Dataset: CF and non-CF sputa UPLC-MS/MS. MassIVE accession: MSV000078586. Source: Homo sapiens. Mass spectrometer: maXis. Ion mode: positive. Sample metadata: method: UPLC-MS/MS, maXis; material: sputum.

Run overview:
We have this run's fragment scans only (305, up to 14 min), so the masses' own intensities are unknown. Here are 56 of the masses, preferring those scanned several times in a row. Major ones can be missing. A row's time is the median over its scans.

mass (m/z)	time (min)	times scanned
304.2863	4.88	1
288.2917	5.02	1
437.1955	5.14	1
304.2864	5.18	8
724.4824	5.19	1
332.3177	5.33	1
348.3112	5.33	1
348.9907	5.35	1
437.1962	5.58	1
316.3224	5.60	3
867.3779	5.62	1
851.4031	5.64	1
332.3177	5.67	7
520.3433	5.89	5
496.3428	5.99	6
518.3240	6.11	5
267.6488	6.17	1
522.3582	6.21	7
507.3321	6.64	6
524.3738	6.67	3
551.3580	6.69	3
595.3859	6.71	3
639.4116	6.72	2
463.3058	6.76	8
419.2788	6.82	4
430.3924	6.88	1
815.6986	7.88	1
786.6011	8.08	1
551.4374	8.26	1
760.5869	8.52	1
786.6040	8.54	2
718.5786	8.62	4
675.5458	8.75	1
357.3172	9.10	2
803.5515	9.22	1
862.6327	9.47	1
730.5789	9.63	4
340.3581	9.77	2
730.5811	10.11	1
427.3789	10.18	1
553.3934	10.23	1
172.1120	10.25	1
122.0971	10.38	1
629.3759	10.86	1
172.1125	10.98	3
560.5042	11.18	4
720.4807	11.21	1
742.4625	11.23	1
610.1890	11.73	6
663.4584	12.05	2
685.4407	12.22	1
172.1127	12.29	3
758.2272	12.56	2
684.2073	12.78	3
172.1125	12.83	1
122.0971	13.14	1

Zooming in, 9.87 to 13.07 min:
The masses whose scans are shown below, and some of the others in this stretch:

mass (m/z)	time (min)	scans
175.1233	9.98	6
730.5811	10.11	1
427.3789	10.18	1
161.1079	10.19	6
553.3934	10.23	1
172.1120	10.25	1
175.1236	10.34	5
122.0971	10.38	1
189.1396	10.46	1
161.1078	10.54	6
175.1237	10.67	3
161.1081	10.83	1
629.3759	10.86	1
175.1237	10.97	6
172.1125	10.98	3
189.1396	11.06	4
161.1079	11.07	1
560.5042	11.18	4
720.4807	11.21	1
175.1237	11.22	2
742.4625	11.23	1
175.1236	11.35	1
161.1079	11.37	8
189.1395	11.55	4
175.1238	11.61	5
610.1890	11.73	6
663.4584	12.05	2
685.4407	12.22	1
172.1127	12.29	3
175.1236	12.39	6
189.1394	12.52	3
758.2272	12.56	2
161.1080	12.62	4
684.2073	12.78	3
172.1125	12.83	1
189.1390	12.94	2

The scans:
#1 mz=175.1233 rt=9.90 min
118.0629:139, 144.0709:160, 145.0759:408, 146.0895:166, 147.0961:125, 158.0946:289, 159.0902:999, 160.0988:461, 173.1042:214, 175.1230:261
C11H15N2+; most likely C11H14N2 as [M+H]+. No structure assigned.

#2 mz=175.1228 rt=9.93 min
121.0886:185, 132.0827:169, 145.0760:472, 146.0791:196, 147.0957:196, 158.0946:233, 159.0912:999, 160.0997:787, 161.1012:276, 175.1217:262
C11H15N2+; most likely C11H14N2 as [M+H]+. No structure assigned.
Peak assignments: 121.0886 C8H11N+•; 145.0760 C9H9N2+; 159.0912 C10H11N2+; 160.0997 C10H12N2+•; 175.1217 precursor

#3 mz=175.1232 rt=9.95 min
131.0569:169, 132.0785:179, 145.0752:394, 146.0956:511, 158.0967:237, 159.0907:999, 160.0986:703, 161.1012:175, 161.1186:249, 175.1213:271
Best ion formula, uncertain: C11H15N2+.

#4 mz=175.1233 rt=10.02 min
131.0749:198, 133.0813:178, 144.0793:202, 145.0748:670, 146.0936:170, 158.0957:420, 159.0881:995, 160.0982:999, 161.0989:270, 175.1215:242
C11H15N2+; most likely C11H14N2 as [M+H]+. No structure assigned. Some main peaks are unassigned, so the spectrum may be mixed.

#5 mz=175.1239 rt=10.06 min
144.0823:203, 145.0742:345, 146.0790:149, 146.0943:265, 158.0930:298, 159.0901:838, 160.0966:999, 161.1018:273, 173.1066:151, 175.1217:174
C11H15N2+; most likely C11H14N2 as [M+H]+. No structure assigned. Some main peaks are unassigned, so the spectrum may be mixed.

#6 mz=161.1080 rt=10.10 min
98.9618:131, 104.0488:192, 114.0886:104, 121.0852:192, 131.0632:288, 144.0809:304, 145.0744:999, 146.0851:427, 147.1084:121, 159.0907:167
Best ion formula, uncertain: C10H13N2+. A better scan would help confirm this. Some main peaks are unassigned, so the spectrum may be mixed.

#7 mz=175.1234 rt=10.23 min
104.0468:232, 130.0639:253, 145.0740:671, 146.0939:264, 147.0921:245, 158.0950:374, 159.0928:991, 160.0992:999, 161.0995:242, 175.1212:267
Best ion formula, uncertain: C11H15N2+.

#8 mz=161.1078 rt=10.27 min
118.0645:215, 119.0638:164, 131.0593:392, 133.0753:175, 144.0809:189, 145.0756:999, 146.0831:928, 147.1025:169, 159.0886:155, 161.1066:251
C10H13N2+; most likely C10H12N2 as [M+H]+. No structure assigned.
Peak assignments: 118.0645 C8H8N+; 133.0753 C8H9N2+; 144.0809 C10H10N+; 145.0756 C9H9N2+; 146.0831 C9H10N2+•; 161.1066 precursor

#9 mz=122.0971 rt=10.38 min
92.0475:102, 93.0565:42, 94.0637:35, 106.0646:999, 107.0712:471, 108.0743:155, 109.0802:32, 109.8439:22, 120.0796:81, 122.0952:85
Tentatively N,N-Dimethylaniline, CN(C)c1ccccc1 (C8H11N, [M+H]+). Class: Pyridines and derivatives.
Peak assignments: 106.0646 C7H8N+; 122.0952 precursor
Possible structures for C8H11N [M+H]+ (probability): N,N-Dimethylaniline, CN(C)c1ccccc1 0.58; 2,4,6-Trimethylpyridine, Cc1cc(C)nc(C)c1 0.05; something else 0.37

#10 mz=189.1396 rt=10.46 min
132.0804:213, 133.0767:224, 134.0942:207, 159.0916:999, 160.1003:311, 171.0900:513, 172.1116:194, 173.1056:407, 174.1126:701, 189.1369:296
Best ion formula, uncertain: C12H17N2+. Some main peaks are unassigned, so the spectrum may be mixed.

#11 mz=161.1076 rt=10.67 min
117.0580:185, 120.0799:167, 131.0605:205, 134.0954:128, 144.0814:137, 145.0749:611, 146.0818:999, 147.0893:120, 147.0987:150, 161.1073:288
Best ion formula, uncertain: C10H13N2+.

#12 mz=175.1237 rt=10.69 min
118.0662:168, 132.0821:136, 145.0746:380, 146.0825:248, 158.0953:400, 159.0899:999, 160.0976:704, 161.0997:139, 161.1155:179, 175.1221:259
C11H15N2+; most likely C11H14N2 as [M+H]+. No structure assigned. Some main peaks are unassigned, so the spectrum may be mixed.

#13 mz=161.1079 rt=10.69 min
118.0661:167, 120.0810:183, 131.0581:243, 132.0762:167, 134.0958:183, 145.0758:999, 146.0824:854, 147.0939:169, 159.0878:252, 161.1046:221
C10H13N2+; most likely C10H12N2 as [M+H]+. No structure assigned.

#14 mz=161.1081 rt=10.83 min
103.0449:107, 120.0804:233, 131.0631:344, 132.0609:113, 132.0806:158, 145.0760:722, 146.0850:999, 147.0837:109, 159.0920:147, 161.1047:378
C10H13N2+; most likely C10H12N2 as [M+H]+. No structure assigned.

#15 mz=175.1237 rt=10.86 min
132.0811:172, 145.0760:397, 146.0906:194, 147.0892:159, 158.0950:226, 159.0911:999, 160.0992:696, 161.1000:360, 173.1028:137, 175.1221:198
C11H15N2+; most likely C11H14N2 as [M+H]+. No structure assigned.
Peak assignments: 132.0811 C9H10N+; 145.0760 C9H9N2+; 159.0911 C10H11N2+; 160.0992 C10H12N2+•; 175.1221 precursor

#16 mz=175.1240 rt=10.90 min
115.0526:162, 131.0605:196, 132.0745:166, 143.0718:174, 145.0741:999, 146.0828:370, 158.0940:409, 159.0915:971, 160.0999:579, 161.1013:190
Best ion formula, uncertain: C11H15N2+.

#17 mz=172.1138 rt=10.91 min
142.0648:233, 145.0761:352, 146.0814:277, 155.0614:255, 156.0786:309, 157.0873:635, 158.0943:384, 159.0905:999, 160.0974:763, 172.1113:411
Best ion formula, uncertain: C12H14N+. This spectrum alone may not be enough to confirm it. Some main peaks are unassigned, so the spectrum may be mixed.

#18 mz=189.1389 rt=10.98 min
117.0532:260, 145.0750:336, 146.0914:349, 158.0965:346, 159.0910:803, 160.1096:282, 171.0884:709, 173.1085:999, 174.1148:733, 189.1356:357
Best ion formula, uncertain: C12H17N2+.

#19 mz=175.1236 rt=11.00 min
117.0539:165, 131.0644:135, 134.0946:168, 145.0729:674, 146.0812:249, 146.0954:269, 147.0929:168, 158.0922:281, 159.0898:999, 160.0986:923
C11H15N2+; most likely C11H14N2 as [M+H]+. No structure assigned. Some main peaks are unassigned, so the spectrum may be mixed.

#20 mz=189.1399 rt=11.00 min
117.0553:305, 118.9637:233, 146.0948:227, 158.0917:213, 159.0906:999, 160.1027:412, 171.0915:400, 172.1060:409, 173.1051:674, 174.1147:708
Best ion formula, uncertain: C12H17N2+. This spectrum alone may not be enough to confirm it. Some main peaks are unassigned, so the spectrum may be mixed.

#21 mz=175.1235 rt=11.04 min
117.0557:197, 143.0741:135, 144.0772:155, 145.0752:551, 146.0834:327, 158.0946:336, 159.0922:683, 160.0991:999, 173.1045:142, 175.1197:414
C11H15N2+; most likely C11H14N2 as [M+H]+. No structure assigned.
Peak assignments: 145.0752 C9H9N2+; 146.0834 C9H10N2+•; 159.0922 C10H11N2+; 160.0991 C10H12N2+•

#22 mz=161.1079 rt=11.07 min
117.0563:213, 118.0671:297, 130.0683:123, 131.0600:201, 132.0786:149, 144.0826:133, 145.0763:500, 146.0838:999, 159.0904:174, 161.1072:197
Best ion formula, uncertain: C10H13N2+.
Peak assignments: 117.0563 C8H7N+•; 131.0600 C8H7N2+; 145.0763 C9H9N2+; 146.0838 C9H10N2+•; 161.1072 precursor

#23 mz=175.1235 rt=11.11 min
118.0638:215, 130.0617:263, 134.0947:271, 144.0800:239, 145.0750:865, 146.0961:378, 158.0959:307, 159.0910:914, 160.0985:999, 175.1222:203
C11H15N2+; most likely C11H14N2 as [M+H]+. No structure assigned.
Peak assignments: 144.0800 C10H10N+; 145.0750 C9H9N2+; 146.0961 C10H12N+; 158.0959 C11H12N+; 159.0910 C10H11N2+; 160.0985 C10H12N2+•; 175.1222 precursor

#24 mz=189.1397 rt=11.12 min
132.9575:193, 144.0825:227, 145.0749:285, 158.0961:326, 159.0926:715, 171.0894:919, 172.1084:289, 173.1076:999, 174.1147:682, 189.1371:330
Best ion formula, uncertain: C12H17N2+.

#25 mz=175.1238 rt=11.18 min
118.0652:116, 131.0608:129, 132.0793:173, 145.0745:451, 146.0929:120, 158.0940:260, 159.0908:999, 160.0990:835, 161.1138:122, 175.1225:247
C11H15N2+; most likely C11H14N2 as [M+H]+. No structure assigned.
Peak assignments: 118.0652 C8H8N+; 131.0608 C8H7N2+; 159.0908 C10H11N2+; 160.0990 C10H12N2+•; 175.1225 precursor

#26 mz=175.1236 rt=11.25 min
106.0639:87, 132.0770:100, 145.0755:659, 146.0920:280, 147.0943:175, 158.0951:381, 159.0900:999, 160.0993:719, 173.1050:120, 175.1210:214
C11H15N2+; most likely C11H14N2 as [M+H]+. No structure assigned.

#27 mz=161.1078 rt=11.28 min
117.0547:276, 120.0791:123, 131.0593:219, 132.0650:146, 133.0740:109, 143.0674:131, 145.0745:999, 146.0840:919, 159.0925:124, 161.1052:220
C10H13N2+; most likely C10H12N2 as [M+H]+. No structure assigned. Some main peaks are unassigned, so the spectrum may be mixed.

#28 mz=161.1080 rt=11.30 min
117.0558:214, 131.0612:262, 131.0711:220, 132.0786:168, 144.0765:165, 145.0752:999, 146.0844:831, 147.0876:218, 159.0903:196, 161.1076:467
C10H13N2+; most likely C10H12N2 as [M+H]+. No structure assigned.
Peak assignments: 131.0612 C8H7N2+; 145.0752 C9H9N2+; 146.0844 C9H10N2+•; 161.1076 precursor

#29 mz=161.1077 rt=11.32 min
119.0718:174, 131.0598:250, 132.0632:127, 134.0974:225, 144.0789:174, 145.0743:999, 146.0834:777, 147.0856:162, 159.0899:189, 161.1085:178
Best ion formula, uncertain: C10H13N2+.

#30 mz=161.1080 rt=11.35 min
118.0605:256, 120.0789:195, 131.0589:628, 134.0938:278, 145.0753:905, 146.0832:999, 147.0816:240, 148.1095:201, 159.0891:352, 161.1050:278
C10H13N2+; most likely C10H12N2 as [M+H]+. No structure assigned.

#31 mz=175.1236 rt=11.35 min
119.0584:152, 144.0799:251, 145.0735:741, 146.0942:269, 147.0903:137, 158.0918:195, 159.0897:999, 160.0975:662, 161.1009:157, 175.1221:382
C11H15N2+; most likely C11H14N2 as [M+H]+. No structure assigned. Some main peaks are unassigned, so the spectrum may be mixed.

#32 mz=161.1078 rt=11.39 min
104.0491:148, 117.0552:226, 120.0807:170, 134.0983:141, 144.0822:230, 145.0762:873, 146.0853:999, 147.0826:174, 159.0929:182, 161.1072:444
Best ion formula, uncertain: C10H13N2+.

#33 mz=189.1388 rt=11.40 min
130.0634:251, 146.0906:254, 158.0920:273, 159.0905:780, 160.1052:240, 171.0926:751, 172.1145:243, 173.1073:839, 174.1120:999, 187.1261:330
Best ion formula, uncertain: C12H17N2+. This spectrum alone may not be enough to confirm it. Some main peaks are unassigned, so the spectrum may be mixed.

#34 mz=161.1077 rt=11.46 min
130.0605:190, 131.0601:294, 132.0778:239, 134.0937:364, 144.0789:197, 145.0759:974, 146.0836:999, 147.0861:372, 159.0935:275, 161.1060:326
Best ion formula, uncertain: C10H13N2+.
Peak assignments: 131.0601 C8H7N2+; 145.0759 C9H9N2+; 146.0836 C9H10N2+•; 161.1060 precursor

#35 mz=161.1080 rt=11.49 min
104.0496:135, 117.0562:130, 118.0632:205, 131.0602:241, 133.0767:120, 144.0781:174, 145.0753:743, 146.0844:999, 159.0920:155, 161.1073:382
C10H13N2+; most likely C10H12N2 as [M+H]+. No structure assigned.
Peak assignments: 104.0496 C7H6N+; 131.0602 C8H7N2+; 133.0767 C8H9N2+; 145.0753 C9H9N2+; 146.0844 C9H10N2+•; 161.1073 precursor

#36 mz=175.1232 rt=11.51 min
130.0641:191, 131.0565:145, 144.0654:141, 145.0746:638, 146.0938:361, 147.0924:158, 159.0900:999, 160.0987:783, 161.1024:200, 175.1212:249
C11H15N2+; most likely C11H14N2 as [M+H]+. No structure assigned.

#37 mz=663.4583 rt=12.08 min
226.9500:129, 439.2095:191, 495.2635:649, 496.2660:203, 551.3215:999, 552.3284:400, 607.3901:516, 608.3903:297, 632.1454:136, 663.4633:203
The ion is C42H64O4P+. Some main peaks are unassigned, so the spectrum may be mixed.

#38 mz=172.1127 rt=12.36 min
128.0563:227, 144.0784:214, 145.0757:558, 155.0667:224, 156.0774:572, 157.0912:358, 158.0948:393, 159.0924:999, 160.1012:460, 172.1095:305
Best ion formula, uncertain: C12H14N+. This ion alone may not settle the call. Some main peaks are unassigned, so the spectrum may be mixed.

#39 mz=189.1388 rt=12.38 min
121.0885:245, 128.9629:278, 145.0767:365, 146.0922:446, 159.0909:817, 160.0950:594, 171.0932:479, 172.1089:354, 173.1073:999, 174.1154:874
Best ion formula, uncertain: C12H17N2+. Some main peaks are unassigned, so the spectrum may be mixed.

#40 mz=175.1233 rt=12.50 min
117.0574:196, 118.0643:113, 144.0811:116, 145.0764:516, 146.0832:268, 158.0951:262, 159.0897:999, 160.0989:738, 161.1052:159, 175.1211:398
C11H15N2+; most likely C11H14N2 as [M+H]+. No structure assigned.
Peak assignments: 117.0574 C8H7N+•; 118.0643 C8H8N+; 144.0811 C10H10N+; 145.0764 C9H9N2+; 146.0832 C9H10N2+•; 160.0989 C10H12N2+•; 175.1211 precursor

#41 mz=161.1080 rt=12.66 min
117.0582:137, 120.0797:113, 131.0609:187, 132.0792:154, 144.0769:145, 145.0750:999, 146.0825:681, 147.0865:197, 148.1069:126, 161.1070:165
Best ion formula, uncertain: C10H13N2+. A better scan would help confirm this.

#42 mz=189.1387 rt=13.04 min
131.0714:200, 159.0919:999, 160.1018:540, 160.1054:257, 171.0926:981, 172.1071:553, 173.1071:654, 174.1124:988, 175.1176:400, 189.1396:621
Best ion formula, uncertain: C12H17N2+. Some main peaks are unassigned, so the spectrum may be mixed.

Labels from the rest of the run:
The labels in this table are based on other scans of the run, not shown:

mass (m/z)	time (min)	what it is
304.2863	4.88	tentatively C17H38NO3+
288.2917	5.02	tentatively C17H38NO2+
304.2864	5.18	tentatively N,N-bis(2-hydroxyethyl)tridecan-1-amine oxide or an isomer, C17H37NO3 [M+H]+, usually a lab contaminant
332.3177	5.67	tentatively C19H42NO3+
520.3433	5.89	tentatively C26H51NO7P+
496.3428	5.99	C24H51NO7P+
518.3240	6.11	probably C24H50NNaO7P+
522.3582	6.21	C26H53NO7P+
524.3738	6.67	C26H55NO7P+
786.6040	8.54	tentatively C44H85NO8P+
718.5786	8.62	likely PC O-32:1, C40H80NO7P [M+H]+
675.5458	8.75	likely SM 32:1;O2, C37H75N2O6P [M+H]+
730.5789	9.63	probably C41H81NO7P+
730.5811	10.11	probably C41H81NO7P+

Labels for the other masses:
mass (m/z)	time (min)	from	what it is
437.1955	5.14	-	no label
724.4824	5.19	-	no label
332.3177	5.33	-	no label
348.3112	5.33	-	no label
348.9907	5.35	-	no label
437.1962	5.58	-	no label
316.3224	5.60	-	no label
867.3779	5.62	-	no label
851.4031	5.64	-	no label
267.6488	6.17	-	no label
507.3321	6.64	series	likely an ethoxylated polymer, one of a series with steps of C2H4O
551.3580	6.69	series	likely an ethoxylated polymer, one of a series with steps of C2H4O
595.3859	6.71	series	likely an ethoxylated polymer, one of a series with steps of C2H4O
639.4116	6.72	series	likely an ethoxylated polymer, one of a series with steps of C2H4O
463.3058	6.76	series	likely an ethoxylated polymer, one of a series with steps of C2H4O
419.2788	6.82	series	likely an ethoxylated polymer, one of a series with steps of C2H4O
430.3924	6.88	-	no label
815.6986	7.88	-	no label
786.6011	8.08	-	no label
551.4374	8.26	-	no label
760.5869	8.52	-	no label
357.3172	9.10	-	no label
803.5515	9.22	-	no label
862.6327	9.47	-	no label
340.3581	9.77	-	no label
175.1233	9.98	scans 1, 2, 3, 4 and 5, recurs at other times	probably C11H14N2 [M+H]+ (perhaps background, or a peak's tail)
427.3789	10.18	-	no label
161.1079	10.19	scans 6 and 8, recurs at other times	probably C10H12N2 [M+H]+ (perhaps background, or a peak's tail)
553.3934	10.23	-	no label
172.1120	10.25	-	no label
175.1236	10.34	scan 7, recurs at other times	tentatively C11H15N2+ (perhaps background, or a peak's tail)
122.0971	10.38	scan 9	tentatively N,N-Dimethylaniline, C8H11N [M+H]+, usually a lab contaminant
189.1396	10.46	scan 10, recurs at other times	tentatively C12H17N2+ (the spectrum may be mixed) (perhaps background, or a peak's tail)
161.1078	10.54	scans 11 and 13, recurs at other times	probably C10H12N2 [M+H]+ (perhaps background, or a peak's tail)
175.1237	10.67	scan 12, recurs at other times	probably C11H14N2 [M+H]+ (the spectrum may be mixed) (perhaps background, or a peak's tail)
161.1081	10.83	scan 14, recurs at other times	probably C10H12N2 [M+H]+ (perhaps background, or a peak's tail)
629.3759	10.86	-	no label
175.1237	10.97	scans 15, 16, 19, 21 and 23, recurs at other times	probably C11H14N2 [M+H]+ (perhaps background, or a peak's tail)
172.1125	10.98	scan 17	tentatively C12H14N+ (the spectrum may be mixed)
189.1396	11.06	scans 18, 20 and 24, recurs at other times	tentatively C12H17N2+ (perhaps background, or a peak's tail)
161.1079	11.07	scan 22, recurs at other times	tentatively C10H13N2+ (perhaps background, or a peak's tail)
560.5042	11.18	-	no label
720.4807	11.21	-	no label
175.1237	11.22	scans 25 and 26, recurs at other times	probably C11H14N2 [M+H]+ (perhaps background, or a peak's tail)
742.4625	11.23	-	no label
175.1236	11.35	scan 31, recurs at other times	probably C11H14N2 [M+H]+ (the spectrum may be mixed) (perhaps background, or a peak's tail)
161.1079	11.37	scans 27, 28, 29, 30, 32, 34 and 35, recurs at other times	probably C10H12N2 [M+H]+ (the spectrum may be mixed) (perhaps background, or a peak's tail)
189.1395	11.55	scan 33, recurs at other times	tentatively C12H17N2+ (the spectrum may be mixed) (perhaps background, or a peak's tail)
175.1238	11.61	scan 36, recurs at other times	probably C11H14N2 [M+H]+ (perhaps background, or a peak's tail)
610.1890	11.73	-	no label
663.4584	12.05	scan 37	probably C42H64O4P+ (the spectrum may be mixed)
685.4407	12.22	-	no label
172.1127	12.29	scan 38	tentatively C12H14N+ (the spectrum may be mixed)
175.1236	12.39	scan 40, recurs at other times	probably C11H14N2 [M+H]+ (perhaps background, or a peak's tail)
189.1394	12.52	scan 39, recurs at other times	tentatively C12H17N2+ (the spectrum may be mixed) (perhaps background, or a peak's tail)
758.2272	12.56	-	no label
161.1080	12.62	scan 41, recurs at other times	tentatively C10H13N2+ (perhaps background, or a peak's tail)
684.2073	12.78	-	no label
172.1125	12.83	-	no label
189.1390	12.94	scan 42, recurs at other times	tentatively C12H17N2+ (the spectrum may be mixed) (perhaps background, or a peak's tail)
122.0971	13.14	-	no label